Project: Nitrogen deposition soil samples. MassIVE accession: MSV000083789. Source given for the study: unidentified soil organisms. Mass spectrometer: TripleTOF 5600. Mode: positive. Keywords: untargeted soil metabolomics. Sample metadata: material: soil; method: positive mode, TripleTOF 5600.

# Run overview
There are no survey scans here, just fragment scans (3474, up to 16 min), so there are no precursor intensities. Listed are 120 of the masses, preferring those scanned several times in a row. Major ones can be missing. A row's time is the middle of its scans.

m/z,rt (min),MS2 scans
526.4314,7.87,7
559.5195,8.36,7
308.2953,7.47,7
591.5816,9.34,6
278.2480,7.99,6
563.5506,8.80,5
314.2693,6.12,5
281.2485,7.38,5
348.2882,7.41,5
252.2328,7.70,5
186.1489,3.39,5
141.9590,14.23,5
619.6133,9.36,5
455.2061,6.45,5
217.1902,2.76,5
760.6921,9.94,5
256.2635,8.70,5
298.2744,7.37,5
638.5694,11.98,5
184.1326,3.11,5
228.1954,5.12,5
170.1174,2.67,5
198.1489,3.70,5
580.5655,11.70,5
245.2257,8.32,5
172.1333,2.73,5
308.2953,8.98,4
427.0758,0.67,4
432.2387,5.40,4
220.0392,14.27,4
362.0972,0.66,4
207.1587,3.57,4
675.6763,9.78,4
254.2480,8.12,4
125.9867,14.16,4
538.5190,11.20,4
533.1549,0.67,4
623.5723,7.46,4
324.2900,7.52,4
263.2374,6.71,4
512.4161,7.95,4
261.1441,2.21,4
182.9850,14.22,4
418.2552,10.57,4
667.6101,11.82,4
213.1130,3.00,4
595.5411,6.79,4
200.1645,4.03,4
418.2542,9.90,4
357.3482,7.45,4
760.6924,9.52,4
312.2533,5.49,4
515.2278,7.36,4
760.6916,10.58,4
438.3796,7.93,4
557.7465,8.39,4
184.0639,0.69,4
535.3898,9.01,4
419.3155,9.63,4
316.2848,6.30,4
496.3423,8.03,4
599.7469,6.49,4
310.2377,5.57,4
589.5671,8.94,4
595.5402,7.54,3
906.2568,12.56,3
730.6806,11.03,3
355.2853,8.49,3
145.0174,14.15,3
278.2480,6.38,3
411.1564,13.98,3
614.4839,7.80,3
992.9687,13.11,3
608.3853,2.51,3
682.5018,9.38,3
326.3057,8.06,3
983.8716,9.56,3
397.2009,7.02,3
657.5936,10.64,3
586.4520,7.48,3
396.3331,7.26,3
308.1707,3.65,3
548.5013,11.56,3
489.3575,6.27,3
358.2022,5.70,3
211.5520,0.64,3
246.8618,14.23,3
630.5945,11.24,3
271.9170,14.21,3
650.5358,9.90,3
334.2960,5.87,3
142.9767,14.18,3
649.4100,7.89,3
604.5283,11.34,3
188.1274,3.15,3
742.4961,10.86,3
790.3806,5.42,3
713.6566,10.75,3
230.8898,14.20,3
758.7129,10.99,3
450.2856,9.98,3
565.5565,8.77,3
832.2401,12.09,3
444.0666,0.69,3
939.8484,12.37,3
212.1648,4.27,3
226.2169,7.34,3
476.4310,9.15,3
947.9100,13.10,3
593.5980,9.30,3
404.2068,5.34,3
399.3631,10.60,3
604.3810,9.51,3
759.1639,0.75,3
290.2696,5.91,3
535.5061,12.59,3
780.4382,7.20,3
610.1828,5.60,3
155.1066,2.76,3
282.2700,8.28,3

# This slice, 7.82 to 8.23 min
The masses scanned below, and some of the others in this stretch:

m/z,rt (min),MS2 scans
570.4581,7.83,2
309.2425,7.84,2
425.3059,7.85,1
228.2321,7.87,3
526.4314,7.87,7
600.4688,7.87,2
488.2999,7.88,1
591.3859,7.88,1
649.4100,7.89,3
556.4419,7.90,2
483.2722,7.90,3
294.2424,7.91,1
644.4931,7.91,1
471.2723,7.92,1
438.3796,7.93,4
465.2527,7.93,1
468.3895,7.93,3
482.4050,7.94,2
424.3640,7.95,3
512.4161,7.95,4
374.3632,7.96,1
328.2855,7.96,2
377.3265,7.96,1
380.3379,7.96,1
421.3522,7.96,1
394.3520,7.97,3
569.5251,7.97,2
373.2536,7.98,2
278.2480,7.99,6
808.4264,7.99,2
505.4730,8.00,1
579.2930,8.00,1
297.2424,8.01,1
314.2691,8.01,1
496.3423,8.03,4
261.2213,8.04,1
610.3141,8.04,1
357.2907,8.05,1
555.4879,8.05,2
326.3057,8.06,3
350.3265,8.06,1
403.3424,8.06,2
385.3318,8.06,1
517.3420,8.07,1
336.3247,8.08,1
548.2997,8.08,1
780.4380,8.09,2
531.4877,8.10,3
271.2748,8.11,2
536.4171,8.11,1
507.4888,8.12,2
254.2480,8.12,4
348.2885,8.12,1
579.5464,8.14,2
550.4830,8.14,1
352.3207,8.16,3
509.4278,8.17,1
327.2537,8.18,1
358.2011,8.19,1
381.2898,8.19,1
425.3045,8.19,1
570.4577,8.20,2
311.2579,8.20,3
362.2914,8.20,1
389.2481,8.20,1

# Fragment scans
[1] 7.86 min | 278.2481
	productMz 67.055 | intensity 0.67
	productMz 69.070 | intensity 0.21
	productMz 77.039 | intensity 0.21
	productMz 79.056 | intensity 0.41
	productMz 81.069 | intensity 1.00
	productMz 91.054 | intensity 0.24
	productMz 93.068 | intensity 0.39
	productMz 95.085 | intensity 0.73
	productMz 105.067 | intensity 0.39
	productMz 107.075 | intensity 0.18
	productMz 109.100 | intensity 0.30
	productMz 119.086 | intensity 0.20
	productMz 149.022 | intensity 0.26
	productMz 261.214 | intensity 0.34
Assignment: Composition C18H32NO+; not identified further.
Peak formulas, by exact mass:
- 67.055: C5H7+
- 69.070: C5H9+
- 77.039: C6H5+
- 81.069: C6H9+
- 91.054: C7H7+
- 95.085: C7H11+
- 109.100: C8H13+
- 119.086: C9H11+

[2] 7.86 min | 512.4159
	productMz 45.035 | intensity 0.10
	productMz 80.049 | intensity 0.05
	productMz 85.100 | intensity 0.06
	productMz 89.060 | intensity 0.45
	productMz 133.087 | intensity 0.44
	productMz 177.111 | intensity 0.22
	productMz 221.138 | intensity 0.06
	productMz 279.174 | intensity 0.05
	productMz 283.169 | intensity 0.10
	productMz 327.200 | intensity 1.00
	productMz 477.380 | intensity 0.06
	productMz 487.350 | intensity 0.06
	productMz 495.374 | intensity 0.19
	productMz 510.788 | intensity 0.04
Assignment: Likely formula C26H54O8 ([M+NH4]+, ion C26H58NO8+). Class: Organooxygen compounds.
Peak formulas, by exact mass:
- 89.060: C4H9O2+
- 133.087: C6H13O3+
- 177.111: C8H17O4+
- 221.138: C10H21O5+
- 327.200: C14H31O8+
- 477.380: C26H53O7+ loss of H2O + NH3
Ranked candidates for C26H54O8 [M+NH4]+:
- 0.18 Dodecylheptaglycol, CCCCCCCCCCCCOCCOCCOCCOCCOCCOCCOCCO
- 0.07 CCCCCCCCCCC(C)OCCOCCOCCOCCOCCOCCOCCO (in silico)
- 0.06 CCCCCCCC(CCCC)OCCOCCOCCOCCOCCOCCOCCO
- 0.69 other

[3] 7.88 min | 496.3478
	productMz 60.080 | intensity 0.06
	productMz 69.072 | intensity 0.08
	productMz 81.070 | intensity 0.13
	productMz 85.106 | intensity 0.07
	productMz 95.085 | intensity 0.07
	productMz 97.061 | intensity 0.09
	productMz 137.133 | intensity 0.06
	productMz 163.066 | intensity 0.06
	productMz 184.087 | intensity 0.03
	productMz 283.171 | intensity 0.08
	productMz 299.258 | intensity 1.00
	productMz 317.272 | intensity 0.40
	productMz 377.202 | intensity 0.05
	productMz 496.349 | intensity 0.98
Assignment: Composition C24H50NO9+; not identified further. Class: Glycerolipids.
Peak formulas, by exact mass:
- 81.070: C6H9+
- 95.085: C7H11+
- 137.133: C10H17+
- 299.258: C18H35O3+
- 317.272: C21H35NO+•
- 496.349: precursor

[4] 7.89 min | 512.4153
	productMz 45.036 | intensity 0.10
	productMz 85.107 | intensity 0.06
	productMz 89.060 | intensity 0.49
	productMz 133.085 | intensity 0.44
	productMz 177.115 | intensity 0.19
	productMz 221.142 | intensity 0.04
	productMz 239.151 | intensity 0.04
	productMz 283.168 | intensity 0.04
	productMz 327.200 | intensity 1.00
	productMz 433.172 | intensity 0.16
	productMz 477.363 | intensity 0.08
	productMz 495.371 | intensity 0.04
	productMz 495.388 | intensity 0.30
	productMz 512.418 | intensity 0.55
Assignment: Likely formula C26H54O8 ([M+NH4]+, ion C26H58NO8+). Class: Organooxygen compounds.
Peak formulas, by exact mass:
- 89.060: C4H9O2+
- 133.085: C6H13O3+
- 177.115: C11H15NO+•
- 327.200: C14H31O8+
- 495.388: C26H55O8+ loss of NH3
- 512.418: precursor
Ranked candidates for C26H54O8 [M+NH4]+:
- 0.18 Dodecylheptaglycol, CCCCCCCCCCCCOCCOCCOCCOCCOCCOCCOCCO
- 0.07 CCCCCCCCCCC(C)OCCOCCOCCOCCOCCOCCOCCO (in silico)
- 0.06 CCCCCCCC(CCCC)OCCOCCOCCOCCOCCOCCOCCO
- 0.69 other

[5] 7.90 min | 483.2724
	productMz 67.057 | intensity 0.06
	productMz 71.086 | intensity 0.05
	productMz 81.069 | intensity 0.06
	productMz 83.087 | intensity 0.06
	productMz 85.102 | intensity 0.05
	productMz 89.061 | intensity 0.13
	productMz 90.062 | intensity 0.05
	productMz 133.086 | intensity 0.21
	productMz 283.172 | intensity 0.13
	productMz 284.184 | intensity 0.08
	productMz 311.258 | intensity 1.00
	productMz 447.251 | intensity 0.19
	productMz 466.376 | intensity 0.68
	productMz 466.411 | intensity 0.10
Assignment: Likely formula C22H43O9P ([M+H]+, ion C22H44O9P+). Class: Glycerophospholipids.
Peak formulas, by exact mass:
- 71.086: C5H11+
- 81.069: C6H9+
- 83.087: C6H11+
- 85.102: C6H13+
- 89.061: C4H9O2+
- 133.086: C6H13O3+
- 311.258: C19H35O3+
- 447.251: C22H40O7P+ loss of 2 H2O

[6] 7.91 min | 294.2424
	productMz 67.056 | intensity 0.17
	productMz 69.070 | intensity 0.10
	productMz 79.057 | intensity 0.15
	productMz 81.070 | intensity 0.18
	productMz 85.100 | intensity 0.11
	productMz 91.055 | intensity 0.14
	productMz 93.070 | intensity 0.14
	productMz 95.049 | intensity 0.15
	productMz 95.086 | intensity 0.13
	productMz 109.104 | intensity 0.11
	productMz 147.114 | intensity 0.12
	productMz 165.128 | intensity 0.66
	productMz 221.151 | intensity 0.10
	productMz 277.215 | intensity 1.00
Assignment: Composition C18H32NO2+; not identified further.
Peak formulas, by exact mass:
- 69.070: C5H9+
- 81.070: C6H9+
- 91.055: C7H7+
- 93.070: C7H9+
- 95.049: C6H7O+
- 95.086: C7H11+
- 165.128: C11H17O+
- 277.215: C18H29O2+ loss of NH3

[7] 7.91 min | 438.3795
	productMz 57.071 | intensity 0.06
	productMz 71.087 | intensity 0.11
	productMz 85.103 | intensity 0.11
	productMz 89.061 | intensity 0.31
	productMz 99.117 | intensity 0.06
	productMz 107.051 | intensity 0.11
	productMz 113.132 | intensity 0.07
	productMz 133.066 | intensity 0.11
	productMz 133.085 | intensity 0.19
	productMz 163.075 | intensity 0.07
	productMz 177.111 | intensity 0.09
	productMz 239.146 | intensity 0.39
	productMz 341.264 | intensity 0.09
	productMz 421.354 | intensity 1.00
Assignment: Likely formula C23H48O6 ([M+NH4]+, ion C23H52NO6+). Class: Organooxygen compounds.
Peak formulas, by exact mass:
- 99.117: C7H15+
- 113.132: C8H17+
- 133.066: C9H9O+
- 421.354: C23H49O6+ loss of NH3
Ranked candidates for C23H48O6 [M+NH4]+:
- 0.13 2-[2-[2-[2-(2-tridecoxyethoxy)ethoxy]ethoxy]ethoxy]ethanol, CCCCCCCCCCCCCOCCOCCOCCOCCOCCO
- 0.09 CC(C)CCCCCCCCCCOCCOCCOCCOCCOCCO
- 0.03 CCCCCCCCCCC(C)COCCOCCOCCOCCOCCO (in silico)
- 0.75 other

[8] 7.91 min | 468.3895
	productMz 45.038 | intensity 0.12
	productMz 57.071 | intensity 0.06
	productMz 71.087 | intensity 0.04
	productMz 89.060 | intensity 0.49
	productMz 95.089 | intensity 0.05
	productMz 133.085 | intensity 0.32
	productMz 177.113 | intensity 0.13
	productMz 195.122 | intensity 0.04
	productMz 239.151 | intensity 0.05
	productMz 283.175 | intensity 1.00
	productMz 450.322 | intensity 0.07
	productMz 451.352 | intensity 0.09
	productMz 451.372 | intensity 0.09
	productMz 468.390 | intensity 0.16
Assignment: Likely formula C24H50O7 ([M+NH4]+, ion C24H54NO7+). Class: Organooxygen compounds.
Peak formulas, by exact mass:
- 57.071: C4H9+
- 71.087: C5H11+
- 195.122: C8H19O5+
- 283.175: C12H27O7+
- 468.390: precursor
Ranked candidates for C24H50O7 [M+NH4]+:
- 0.45 Hexaethylene glycol monododecyl ether, CCCCCCCCCCCCOCCOCCOCCOCCOCCOCCO
- 0.04 CCCCCCCCCCC(C)OCCOCCOCCOCCOCCOCCO (in silico)
- 0.03 CCCCCCCC(CCCC)OCCOCCOCCOCCOCCOCCO
- 0.48 other

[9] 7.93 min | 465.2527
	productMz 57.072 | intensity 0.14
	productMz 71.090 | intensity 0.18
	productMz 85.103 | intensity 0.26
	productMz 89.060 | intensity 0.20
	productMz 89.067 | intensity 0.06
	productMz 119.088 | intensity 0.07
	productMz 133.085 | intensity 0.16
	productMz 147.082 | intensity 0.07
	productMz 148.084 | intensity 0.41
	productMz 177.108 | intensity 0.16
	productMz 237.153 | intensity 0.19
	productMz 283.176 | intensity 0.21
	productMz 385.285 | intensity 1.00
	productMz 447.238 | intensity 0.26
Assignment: Losses from the precursor: HPO3 to 385.285. By mass alone: 89.060 C4H9O2+. Commonly read as 89.060 (polyethylene glycol unit), though other structures fit. No formula scored well. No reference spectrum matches.

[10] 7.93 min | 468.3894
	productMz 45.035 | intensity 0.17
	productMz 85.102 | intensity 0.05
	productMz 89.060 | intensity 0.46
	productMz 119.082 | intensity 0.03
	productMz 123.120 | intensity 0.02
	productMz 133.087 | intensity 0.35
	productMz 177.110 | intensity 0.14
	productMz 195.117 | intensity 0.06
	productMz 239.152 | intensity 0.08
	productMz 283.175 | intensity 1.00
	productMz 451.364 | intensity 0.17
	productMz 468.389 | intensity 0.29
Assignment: Likely formula C24H50O7 ([M+NH4]+, ion C24H54NO7+). Class: Organooxygen compounds.
Peak formulas, by exact mass:
- 85.102: C6H13+
- 283.175: C12H27O7+
- 451.364: C24H51O7+ loss of NH3
- 468.389: precursor
Ranked candidates for C24H50O7 [M+NH4]+:
- 0.45 Hexaethylene glycol monododecyl ether, CCCCCCCCCCCCOCCOCCOCCOCCOCCOCCO
- 0.04 CCCCCCCCCCC(C)OCCOCCOCCOCCOCCOCCO (in silico)
- 0.03 CCCCCCCC(CCCC)OCCOCCOCCOCCOCCOCCO
- 0.48 other

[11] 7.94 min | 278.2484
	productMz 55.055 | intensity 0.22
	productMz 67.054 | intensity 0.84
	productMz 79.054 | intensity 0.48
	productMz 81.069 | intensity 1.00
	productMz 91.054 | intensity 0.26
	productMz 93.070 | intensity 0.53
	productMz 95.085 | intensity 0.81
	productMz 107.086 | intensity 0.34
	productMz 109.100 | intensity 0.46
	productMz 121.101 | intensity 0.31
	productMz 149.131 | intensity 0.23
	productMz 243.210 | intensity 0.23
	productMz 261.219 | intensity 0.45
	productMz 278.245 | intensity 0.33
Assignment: Composition C18H32NO+; not identified further. Class: Fatty Acyls.
Peak formulas, by exact mass:
- 55.055: C4H7+
- 67.054: C5H7+
- 79.054: C6H7+
- 81.069: C6H9+
- 91.054: C7H7+
- 93.070: C7H9+
- 95.085: C7H11+
- 107.086: C8H11+
- 109.100: C8H13+
- 121.101: C9H13+
- 243.210: C18H27+ loss of H2O + NH3
- 261.219: C18H29O+ loss of NH3
- 278.245: precursor

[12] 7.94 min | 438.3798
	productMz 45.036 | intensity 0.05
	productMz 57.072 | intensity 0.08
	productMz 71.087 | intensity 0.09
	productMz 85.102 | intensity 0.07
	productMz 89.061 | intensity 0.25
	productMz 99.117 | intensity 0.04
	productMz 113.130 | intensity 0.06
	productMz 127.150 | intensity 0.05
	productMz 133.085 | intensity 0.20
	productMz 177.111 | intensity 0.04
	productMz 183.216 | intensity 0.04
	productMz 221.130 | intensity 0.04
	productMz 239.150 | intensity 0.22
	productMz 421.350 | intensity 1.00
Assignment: Likely formula C23H48O6 ([M+NH4]+, ion C23H52NO6+). Class: Organooxygen compounds.
Peak formulas, by exact mass:
- 85.102: C6H13+
- 239.150: C10H23O6+
- 421.350: C23H49O6+ loss of NH3
Ranked candidates for C23H48O6 [M+NH4]+:
- 0.13 2-[2-[2-[2-(2-tridecoxyethoxy)ethoxy]ethoxy]ethoxy]ethanol, CCCCCCCCCCCCCOCCOCCOCCOCCOCCO
- 0.09 CC(C)CCCCCCCCCCOCCOCCOCCOCCOCCO
- 0.03 CCCCCCCCCCC(C)COCCOCCOCCOCCOCCO (in silico)
- 0.75 other

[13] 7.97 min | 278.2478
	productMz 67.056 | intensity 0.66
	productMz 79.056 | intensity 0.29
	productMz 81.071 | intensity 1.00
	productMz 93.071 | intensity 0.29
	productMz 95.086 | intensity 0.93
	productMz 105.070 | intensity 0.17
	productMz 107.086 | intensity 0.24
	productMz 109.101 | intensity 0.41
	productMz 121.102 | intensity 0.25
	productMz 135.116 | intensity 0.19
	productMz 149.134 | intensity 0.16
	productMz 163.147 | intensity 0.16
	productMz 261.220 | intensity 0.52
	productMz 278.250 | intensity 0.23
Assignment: Composition C18H32NO+; not identified further. Class: Fatty Acyls.
Peak formulas, by exact mass:
- 81.071: C6H9+
- 93.071: C7H9+
- 95.086: C7H11+
- 105.070: C8H9+
- 107.086: C8H11+
- 109.101: C8H13+
- 121.102: C9H13+
- 135.116: C10H15+
- 149.134: C11H17+
- 163.147: C12H19+
- 261.220: C18H29O+ loss of NH3
- 278.250: precursor

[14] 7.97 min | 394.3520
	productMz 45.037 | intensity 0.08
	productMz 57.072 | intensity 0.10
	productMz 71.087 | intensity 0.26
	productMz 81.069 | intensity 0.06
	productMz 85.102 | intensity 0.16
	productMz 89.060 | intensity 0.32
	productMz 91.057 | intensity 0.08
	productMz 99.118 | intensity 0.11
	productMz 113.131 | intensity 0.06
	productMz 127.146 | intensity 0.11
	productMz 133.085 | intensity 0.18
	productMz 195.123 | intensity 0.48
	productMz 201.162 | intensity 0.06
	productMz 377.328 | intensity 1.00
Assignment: Likely formula C21H44O5 ([M+NH4]+, ion C21H48NO5+). Class: Organooxygen compounds.
Peak formulas, by exact mass:
- 81.069: C6H9+
- 85.102: C6H13+
- 99.118: C7H15+
- 195.123: C8H19O5+
- 201.162: C15H21+
- 377.328: C21H45O5+ loss of NH3
Ranked candidates for C21H44O5 [M+NH4]+:
- 0.49 2-[2-[2-(2-tridecoxyethoxy)ethoxy]ethoxy]ethanol, CCCCCCCCCCCCCOCCOCCOCCOCCO
- 0.06 2-[2-[2-[2-(11-methyldodecoxy)ethoxy]ethoxy]ethoxy]ethanol, CC(C)CCCCCCCCCCOCCOCCOCCOCCO
- 0.45 other

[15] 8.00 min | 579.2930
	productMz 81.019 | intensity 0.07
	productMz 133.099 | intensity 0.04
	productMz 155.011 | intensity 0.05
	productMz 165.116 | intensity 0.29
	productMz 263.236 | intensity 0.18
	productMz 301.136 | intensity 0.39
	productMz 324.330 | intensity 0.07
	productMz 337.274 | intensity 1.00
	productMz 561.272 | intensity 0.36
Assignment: Tentatively the lipid LPI 18:2 (C27H49O12P, [M+H-H2O]+).
Peak formulas, by exact mass:
- 155.011: C3H8O5P+
- 263.236: C18H31O+
- 337.274: C21H37O3+

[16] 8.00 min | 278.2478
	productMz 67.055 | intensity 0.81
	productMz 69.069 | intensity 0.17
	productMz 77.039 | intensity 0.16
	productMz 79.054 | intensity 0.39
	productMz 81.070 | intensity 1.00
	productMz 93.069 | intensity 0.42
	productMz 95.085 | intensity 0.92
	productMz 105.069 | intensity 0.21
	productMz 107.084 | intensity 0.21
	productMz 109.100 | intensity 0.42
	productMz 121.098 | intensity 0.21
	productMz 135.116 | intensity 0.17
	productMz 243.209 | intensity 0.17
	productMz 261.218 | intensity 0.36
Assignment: Composition C18H32NO+; not identified further. Class: Fatty Acyls.
Peak formulas, by exact mass:
- 67.055: C5H7+
- 69.069: C5H9+
- 77.039: C6H5+
- 79.054: C6H7+
- 81.070: C6H9+
- 93.069: C7H9+
- 95.085: C7H11+
- 105.069: C8H9+
- 107.084: C8H11+
- 109.100: C8H13+
- 135.116: C10H15+
- 243.209: C18H27+ loss of H2O + NH3

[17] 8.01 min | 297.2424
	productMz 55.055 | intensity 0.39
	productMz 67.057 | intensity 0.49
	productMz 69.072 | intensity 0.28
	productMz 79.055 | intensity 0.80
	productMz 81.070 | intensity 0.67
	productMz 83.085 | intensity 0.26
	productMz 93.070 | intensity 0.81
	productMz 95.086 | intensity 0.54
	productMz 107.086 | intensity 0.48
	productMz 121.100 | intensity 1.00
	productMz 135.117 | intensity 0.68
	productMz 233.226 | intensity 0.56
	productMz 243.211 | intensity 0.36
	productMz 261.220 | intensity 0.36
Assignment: Composition C18H33O3+; not identified further.
Peak formulas, by exact mass:
- 55.055: C4H7+
- 79.055: C6H7+
- 81.070: C6H9+
- 83.085: C6H11+
- 93.070: C7H9+
- 95.086: C7H11+
- 107.086: C8H11+
- 121.100: C9H13+
- 135.117: C10H15+
- 233.226: C17H29+ loss of CH2O2 + H2O
- 243.211: C18H27+ loss of 3 H2O
- 261.220: C18H29O+ loss of 2 H2O

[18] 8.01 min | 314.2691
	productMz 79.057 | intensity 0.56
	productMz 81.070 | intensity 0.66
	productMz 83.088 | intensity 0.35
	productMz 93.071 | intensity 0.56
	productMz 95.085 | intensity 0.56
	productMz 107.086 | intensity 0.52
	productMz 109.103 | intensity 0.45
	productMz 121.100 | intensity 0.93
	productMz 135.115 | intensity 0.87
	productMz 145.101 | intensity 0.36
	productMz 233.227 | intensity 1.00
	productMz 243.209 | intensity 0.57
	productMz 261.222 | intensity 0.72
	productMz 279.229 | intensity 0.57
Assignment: Composition C18H36NO3+; not identified further.
Peak formulas, by exact mass:
- 81.070: C6H9+
- 93.071: C7H9+
- 95.085: C7H11+
- 107.086: C8H11+
- 121.100: C9H13+
- 145.101: C11H13+
- 233.227: C17H29+
- 243.209: C18H27+
- 261.222: C18H29O+ loss of 2 H2O + NH3

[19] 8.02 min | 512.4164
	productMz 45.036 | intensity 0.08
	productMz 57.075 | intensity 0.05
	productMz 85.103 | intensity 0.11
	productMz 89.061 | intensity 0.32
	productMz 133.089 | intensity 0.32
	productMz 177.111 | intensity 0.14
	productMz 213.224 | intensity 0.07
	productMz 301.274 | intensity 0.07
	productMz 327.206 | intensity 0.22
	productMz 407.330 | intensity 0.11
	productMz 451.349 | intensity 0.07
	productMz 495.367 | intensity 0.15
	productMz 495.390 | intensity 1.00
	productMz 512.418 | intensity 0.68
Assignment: Composition C26H58NO8+; not identified further.
Peak formulas, by exact mass:
- 89.061: C4H9O2+
- 177.111: C8H17O4+
- 495.390: C26H55O8+ loss of NH3
- 512.418: precursor

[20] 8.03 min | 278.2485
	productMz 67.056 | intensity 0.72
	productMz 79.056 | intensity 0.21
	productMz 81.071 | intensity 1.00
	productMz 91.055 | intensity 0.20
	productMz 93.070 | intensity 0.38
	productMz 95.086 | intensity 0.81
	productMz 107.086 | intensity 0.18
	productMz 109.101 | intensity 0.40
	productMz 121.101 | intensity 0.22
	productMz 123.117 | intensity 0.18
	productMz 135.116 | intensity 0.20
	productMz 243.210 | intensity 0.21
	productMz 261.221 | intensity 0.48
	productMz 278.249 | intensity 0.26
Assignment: Composition C18H32NO+; not identified further. Class: Fatty Acyls.
Peak formulas, by exact mass:
- 81.071: C6H9+
- 91.055: C7H7+
- 93.070: C7H9+
- 95.086: C7H11+
- 107.086: C8H11+
- 109.101: C8H13+
- 121.101: C9H13+
- 123.117: C9H15+
- 135.116: C10H15+
- 243.210: C18H27+ loss of H2O + NH3
- 261.221: C18H29O+ loss of NH3
- 278.249: precursor

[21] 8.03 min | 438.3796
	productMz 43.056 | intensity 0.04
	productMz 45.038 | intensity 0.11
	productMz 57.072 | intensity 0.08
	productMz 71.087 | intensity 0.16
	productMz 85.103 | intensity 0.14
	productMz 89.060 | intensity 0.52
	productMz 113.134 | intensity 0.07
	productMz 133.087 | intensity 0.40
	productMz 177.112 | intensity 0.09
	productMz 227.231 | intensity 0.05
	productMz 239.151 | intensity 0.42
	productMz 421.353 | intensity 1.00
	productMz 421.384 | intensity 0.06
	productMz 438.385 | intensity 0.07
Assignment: Likely formula C23H48O6 ([M+NH4]+, ion C23H52NO6+). Class: Organooxygen compounds.
Peak formulas, by exact mass:
- 71.087: C5H11+
- 421.353: C23H49O6+ loss of NH3
Ranked candidates for C23H48O6 [M+NH4]+:
- 0.13 2-[2-[2-[2-(2-tridecoxyethoxy)ethoxy]ethoxy]ethoxy]ethanol, CCCCCCCCCCCCCOCCOCCOCCOCCOCCO
- 0.09 CC(C)CCCCCCCCCCOCCOCCOCCOCCOCCO
- 0.03 CCCCCCCCCCC(C)COCCOCCOCCOCCOCCO (in silico)
- 0.75 other

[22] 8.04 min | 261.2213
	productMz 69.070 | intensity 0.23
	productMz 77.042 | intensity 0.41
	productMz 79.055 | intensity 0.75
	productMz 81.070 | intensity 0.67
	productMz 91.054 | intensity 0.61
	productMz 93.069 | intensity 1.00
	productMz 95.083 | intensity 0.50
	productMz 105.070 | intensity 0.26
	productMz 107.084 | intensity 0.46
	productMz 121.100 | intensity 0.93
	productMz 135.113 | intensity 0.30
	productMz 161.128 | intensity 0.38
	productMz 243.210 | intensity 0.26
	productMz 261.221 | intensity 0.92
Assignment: Composition C18H29O+; not identified further.
Peak formulas, by exact mass:
- 69.070: C5H9+
- 79.055: C6H7+
- 81.070: C6H9+
- 91.054: C7H7+
- 93.069: C7H9+
- 105.070: C8H9+
- 121.100: C9H13+
- 243.210: C18H27+ loss of H2O
- 261.221: precursor

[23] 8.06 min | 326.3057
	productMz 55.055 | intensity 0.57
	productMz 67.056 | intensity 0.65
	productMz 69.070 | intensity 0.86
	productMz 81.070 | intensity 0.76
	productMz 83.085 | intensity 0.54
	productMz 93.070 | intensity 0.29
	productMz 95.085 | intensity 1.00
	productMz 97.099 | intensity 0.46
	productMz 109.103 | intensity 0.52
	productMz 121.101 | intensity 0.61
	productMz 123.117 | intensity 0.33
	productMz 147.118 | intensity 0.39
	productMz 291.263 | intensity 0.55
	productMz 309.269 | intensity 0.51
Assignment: Composition C20H40NO2+; not identified further.
Peak formulas, by exact mass:
- 55.055: C4H7+
- 69.070: C5H9+
- 81.070: C6H9+
- 83.085: C6H11+
- 93.070: C7H9+
- 95.085: C7H11+
- 121.101: C9H13+
- 123.117: C9H15+

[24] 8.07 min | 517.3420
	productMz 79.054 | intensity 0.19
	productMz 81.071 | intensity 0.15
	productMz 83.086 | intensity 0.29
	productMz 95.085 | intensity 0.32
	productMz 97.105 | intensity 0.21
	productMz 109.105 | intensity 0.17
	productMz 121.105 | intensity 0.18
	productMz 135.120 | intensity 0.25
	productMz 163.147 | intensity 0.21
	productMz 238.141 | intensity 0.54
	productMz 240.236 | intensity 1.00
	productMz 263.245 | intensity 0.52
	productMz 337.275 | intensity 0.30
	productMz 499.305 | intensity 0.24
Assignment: By mass alone: 95.085 C7H11+, 83.086 C6H11+, 81.071 C6H9+, 79.054 C6H7+. No formula scored well. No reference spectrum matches.

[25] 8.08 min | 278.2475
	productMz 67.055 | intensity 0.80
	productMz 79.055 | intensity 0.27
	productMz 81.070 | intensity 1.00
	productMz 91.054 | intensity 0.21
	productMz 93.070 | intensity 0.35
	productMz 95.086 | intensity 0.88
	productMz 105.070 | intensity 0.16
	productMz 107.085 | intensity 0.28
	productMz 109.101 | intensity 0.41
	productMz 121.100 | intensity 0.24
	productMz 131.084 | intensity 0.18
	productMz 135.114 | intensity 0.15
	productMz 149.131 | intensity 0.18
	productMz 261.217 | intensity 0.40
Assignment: Composition C18H32NO+; not identified further. Class: Fatty Acyls.
Peak formulas, by exact mass:
- 67.055: C5H7+
- 79.055: C6H7+
- 81.070: C6H9+
- 91.054: C7H7+
- 93.070: C7H9+
- 95.086: C7H11+
- 105.070: C8H9+
- 107.085: C8H11+
- 109.101: C8H13+
- 121.100: C9H13+

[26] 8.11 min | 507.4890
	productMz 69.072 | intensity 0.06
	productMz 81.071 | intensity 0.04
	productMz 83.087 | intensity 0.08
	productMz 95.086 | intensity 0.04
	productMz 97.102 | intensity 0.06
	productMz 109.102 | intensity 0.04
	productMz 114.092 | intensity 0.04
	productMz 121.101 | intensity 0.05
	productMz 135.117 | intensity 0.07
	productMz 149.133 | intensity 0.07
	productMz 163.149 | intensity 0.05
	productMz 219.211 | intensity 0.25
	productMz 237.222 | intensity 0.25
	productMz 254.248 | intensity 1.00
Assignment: Composition C32H63N2O2+; not identified further.
Peak formulas, by exact mass:
- 83.087: C6H11+
- 95.086: C7H11+
- 97.102: C7H13+
- 109.102: C8H13+
- 121.101: C9H13+
- 135.117: C10H15+
- 149.133: C11H17+
- 163.149: C12H19+
- 219.211: C16H27+
- 237.222: C16H29O+
- 254.248: C16H32NO+

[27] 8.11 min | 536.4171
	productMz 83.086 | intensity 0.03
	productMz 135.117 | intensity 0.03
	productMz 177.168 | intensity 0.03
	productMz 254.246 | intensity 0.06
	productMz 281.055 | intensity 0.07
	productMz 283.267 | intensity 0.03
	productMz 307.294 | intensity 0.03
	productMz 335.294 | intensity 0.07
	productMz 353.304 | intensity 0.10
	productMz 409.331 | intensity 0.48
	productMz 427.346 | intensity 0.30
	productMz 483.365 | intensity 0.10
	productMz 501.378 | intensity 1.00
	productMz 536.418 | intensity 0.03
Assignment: Likely formula C28H54O8 ([M+NH4]+, ion C28H58NO8+). Class: Glycerolipids.
Peak formulas, by exact mass:
- 254.246: C16H32NO+
- 409.331: C25H45O4+
- 483.365: C28H51O6+ loss of 2 H2O + NH3
- 501.378: C28H53O7+ loss of H2O + NH3
- 536.418: precursor
Ranked candidates for C28H54O8 [M+NH4]+:
- 0.15 O=C(CCCCCCCCCCCCCCCCCCCCC(=O)OCC(O)CO)OCC(O)CO (in silico)
- 0.05 O=C(CCCCCCCCCCCCCCCCCCCCC(=O)OC(CO)CO)OC(CO)CO (in silico)
- 0.05 CC(C)CCCCCCCCCCCCCCCC(CC(=O)OCC(O)CO)C(=O)OCC(O)CO
- 0.75 other

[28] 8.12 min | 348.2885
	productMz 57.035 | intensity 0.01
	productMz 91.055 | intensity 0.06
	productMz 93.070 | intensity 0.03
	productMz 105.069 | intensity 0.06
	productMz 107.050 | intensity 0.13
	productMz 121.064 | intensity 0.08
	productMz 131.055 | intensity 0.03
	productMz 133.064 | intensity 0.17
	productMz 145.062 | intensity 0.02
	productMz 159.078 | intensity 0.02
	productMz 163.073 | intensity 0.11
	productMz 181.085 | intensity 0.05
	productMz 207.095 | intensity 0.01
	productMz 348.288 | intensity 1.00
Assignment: Composition C20H39NNaO2+; not identified further. This ion alone may not settle the call.
Peak formulas, by exact mass:
- 91.055: C7H7+
- 93.070: C7H9+
- 105.069: C8H9+
- 107.050: C7H7O+
- 121.064: C8H9O+
- 163.073: C8H12NaO2+
- 348.288: precursor

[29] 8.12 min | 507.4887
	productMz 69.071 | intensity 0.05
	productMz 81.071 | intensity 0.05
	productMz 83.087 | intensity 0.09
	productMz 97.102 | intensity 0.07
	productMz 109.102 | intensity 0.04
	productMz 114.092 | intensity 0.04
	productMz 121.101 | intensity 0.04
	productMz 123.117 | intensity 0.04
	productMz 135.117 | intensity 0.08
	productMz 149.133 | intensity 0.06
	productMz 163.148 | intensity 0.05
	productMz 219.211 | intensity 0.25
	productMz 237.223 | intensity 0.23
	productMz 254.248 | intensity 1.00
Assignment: Composition C32H63N2O2+; not identified further.
Peak formulas, by exact mass:
- 83.087: C6H11+
- 97.102: C7H13+
- 114.092: C6H12NO+
- 121.101: C9H13+
- 135.117: C10H15+
- 149.133: C11H17+
- 163.148: C12H19+
- 219.211: C16H27+
- 237.223: C16H29O+
- 254.248: C16H32NO+

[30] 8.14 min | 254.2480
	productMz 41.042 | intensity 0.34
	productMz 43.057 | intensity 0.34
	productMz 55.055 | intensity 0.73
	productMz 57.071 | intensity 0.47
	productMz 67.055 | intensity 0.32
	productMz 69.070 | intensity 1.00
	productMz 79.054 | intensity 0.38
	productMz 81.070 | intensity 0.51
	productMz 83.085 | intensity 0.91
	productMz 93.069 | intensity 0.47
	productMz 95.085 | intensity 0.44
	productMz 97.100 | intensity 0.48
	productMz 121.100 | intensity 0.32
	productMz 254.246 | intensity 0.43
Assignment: Composition C16H32NO+; not identified further.
Peak formulas, by exact mass:
- 55.055: C4H7+
- 57.071: C4H9+
- 67.055: C5H7+
- 69.070: C5H9+
- 79.054: C6H7+
- 81.070: C6H9+
- 83.085: C6H11+
- 93.069: C7H9+
- 95.085: C7H11+
- 97.100: C7H13+
- 121.100: C9H13+
- 254.246: precursor

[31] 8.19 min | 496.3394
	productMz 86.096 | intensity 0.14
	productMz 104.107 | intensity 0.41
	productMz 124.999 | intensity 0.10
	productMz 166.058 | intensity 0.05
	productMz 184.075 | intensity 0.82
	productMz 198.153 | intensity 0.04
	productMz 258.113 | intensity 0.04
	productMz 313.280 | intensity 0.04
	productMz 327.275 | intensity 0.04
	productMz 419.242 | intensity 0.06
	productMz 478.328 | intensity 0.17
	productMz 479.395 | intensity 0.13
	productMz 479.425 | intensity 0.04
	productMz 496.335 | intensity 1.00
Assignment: Level 3: LPC 16:0 | C24H50NO7P | [M+H]+.
Peak formulas, by exact mass:
- 86.096: C5H12N+
- 104.107: C5H14NO+
- 124.999: C2H6O4P+
- 478.328: C24H49NO6P+ loss of H2O
- 496.335: precursor

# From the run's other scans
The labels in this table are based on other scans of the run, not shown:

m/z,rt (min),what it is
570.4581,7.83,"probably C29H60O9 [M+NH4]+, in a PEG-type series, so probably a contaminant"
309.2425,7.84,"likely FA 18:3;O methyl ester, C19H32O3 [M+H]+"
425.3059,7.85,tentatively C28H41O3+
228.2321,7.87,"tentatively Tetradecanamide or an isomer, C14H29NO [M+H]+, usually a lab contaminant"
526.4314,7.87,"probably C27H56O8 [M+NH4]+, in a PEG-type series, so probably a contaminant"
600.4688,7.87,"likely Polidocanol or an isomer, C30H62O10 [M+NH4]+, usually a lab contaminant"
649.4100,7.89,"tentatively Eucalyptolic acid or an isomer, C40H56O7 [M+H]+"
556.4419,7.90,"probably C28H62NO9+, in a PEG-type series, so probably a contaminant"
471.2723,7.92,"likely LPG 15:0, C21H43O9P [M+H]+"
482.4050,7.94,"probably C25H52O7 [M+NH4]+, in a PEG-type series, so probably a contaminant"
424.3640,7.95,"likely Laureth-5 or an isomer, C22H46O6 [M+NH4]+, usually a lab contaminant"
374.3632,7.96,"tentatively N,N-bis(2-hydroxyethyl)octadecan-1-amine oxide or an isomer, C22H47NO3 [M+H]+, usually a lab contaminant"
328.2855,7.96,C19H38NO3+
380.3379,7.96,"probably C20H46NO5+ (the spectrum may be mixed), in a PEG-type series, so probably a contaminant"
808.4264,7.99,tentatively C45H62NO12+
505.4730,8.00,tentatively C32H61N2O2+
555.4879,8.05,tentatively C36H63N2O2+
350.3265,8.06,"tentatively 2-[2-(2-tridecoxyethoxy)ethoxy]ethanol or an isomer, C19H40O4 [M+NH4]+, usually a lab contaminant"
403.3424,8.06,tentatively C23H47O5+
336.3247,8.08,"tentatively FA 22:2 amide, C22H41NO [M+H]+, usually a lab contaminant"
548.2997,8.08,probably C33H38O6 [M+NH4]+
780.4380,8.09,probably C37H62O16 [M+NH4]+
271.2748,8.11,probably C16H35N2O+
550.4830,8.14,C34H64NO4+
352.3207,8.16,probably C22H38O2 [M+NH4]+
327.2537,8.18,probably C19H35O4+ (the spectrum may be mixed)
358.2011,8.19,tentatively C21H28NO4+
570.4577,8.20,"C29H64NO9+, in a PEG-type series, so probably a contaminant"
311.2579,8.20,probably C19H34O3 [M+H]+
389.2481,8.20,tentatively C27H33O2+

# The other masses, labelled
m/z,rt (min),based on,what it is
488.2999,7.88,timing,probably [M+NH4]+ of the molecule that gives 471.2723 (likely LPG 15:0)
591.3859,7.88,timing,"probably [M+K]+ of the molecule that gives 570.4581 (C29H60O9), in a PEG-type series, so probably a contaminant"
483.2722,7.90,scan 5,probably C22H43O9P [M+H]+
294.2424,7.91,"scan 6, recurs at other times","C18H32NO2+ (perhaps background, or a peak's tail)"
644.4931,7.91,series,"likely an ethoxylated polymer, one of a series with steps of C2H4O"
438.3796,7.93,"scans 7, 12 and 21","probably C23H48O6 [M+NH4]+, in a PEG-type series, so probably a contaminant"
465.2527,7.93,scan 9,not assigned
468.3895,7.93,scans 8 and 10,"probably C24H50O7 [M+NH4]+, in a PEG-type series, so probably a contaminant"
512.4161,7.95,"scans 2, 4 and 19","probably C26H54O8 [M+NH4]+, in a PEG-type series, so probably a contaminant"
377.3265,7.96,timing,"probably [M+H]+ of the molecule that gives 394.3520 (C21H44O5), in a PEG-type series, so probably a contaminant"
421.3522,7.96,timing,"probably [M+H]+ of the molecule that gives 438.3796 (C23H48O6), in a PEG-type series, so probably a contaminant"
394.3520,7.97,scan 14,"probably C21H44O5 [M+NH4]+, in a PEG-type series, so probably a contaminant"
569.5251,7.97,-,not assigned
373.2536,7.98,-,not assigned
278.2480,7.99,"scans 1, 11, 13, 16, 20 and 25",C18H32NO+
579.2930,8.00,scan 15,"tentatively LPI 18:2, C27H49O12P [M+H-H2O]+"
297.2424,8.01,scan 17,C18H33O3+
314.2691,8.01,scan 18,C18H36NO3+
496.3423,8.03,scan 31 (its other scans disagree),"LPC 16:0, C24H50NO7P [M+H]+"
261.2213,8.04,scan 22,C18H29O+
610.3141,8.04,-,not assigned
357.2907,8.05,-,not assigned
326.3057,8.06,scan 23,C20H40NO2+
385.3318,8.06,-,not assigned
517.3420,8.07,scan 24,not assigned
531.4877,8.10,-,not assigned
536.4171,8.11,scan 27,probably C28H54O8 [M+NH4]+
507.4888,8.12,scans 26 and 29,C32H63N2O2+
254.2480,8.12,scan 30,C16H32NO+
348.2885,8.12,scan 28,probably C20H39NNaO2+
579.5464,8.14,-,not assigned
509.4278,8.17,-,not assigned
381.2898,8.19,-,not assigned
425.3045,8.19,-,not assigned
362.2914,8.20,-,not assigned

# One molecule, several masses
- At 7.83 min, 2 masses probably come from one molecule, C29H60O9, in a PEG-type series, so probably a contaminant: 570.4581 [M+NH4]+ and 591.3859 [M+K]+.
- At 7.92 min, 2 masses probably come from one molecule, likely LPG 15:0 (C21H43O9P): 471.2723 [M+H]+ and 488.2999 [M+NH4]+.
- At 7.93 min, 2 masses probably come from one molecule, C23H48O6, in a PEG-type series, so probably a contaminant: 438.3796 [M+NH4]+ and 421.3522 [M+H]+.
- At 7.97 min, 2 masses probably come from one molecule, C21H44O5, in a PEG-type series, so probably a contaminant: 394.3520 [M+NH4]+ and 377.3265 [M+H]+.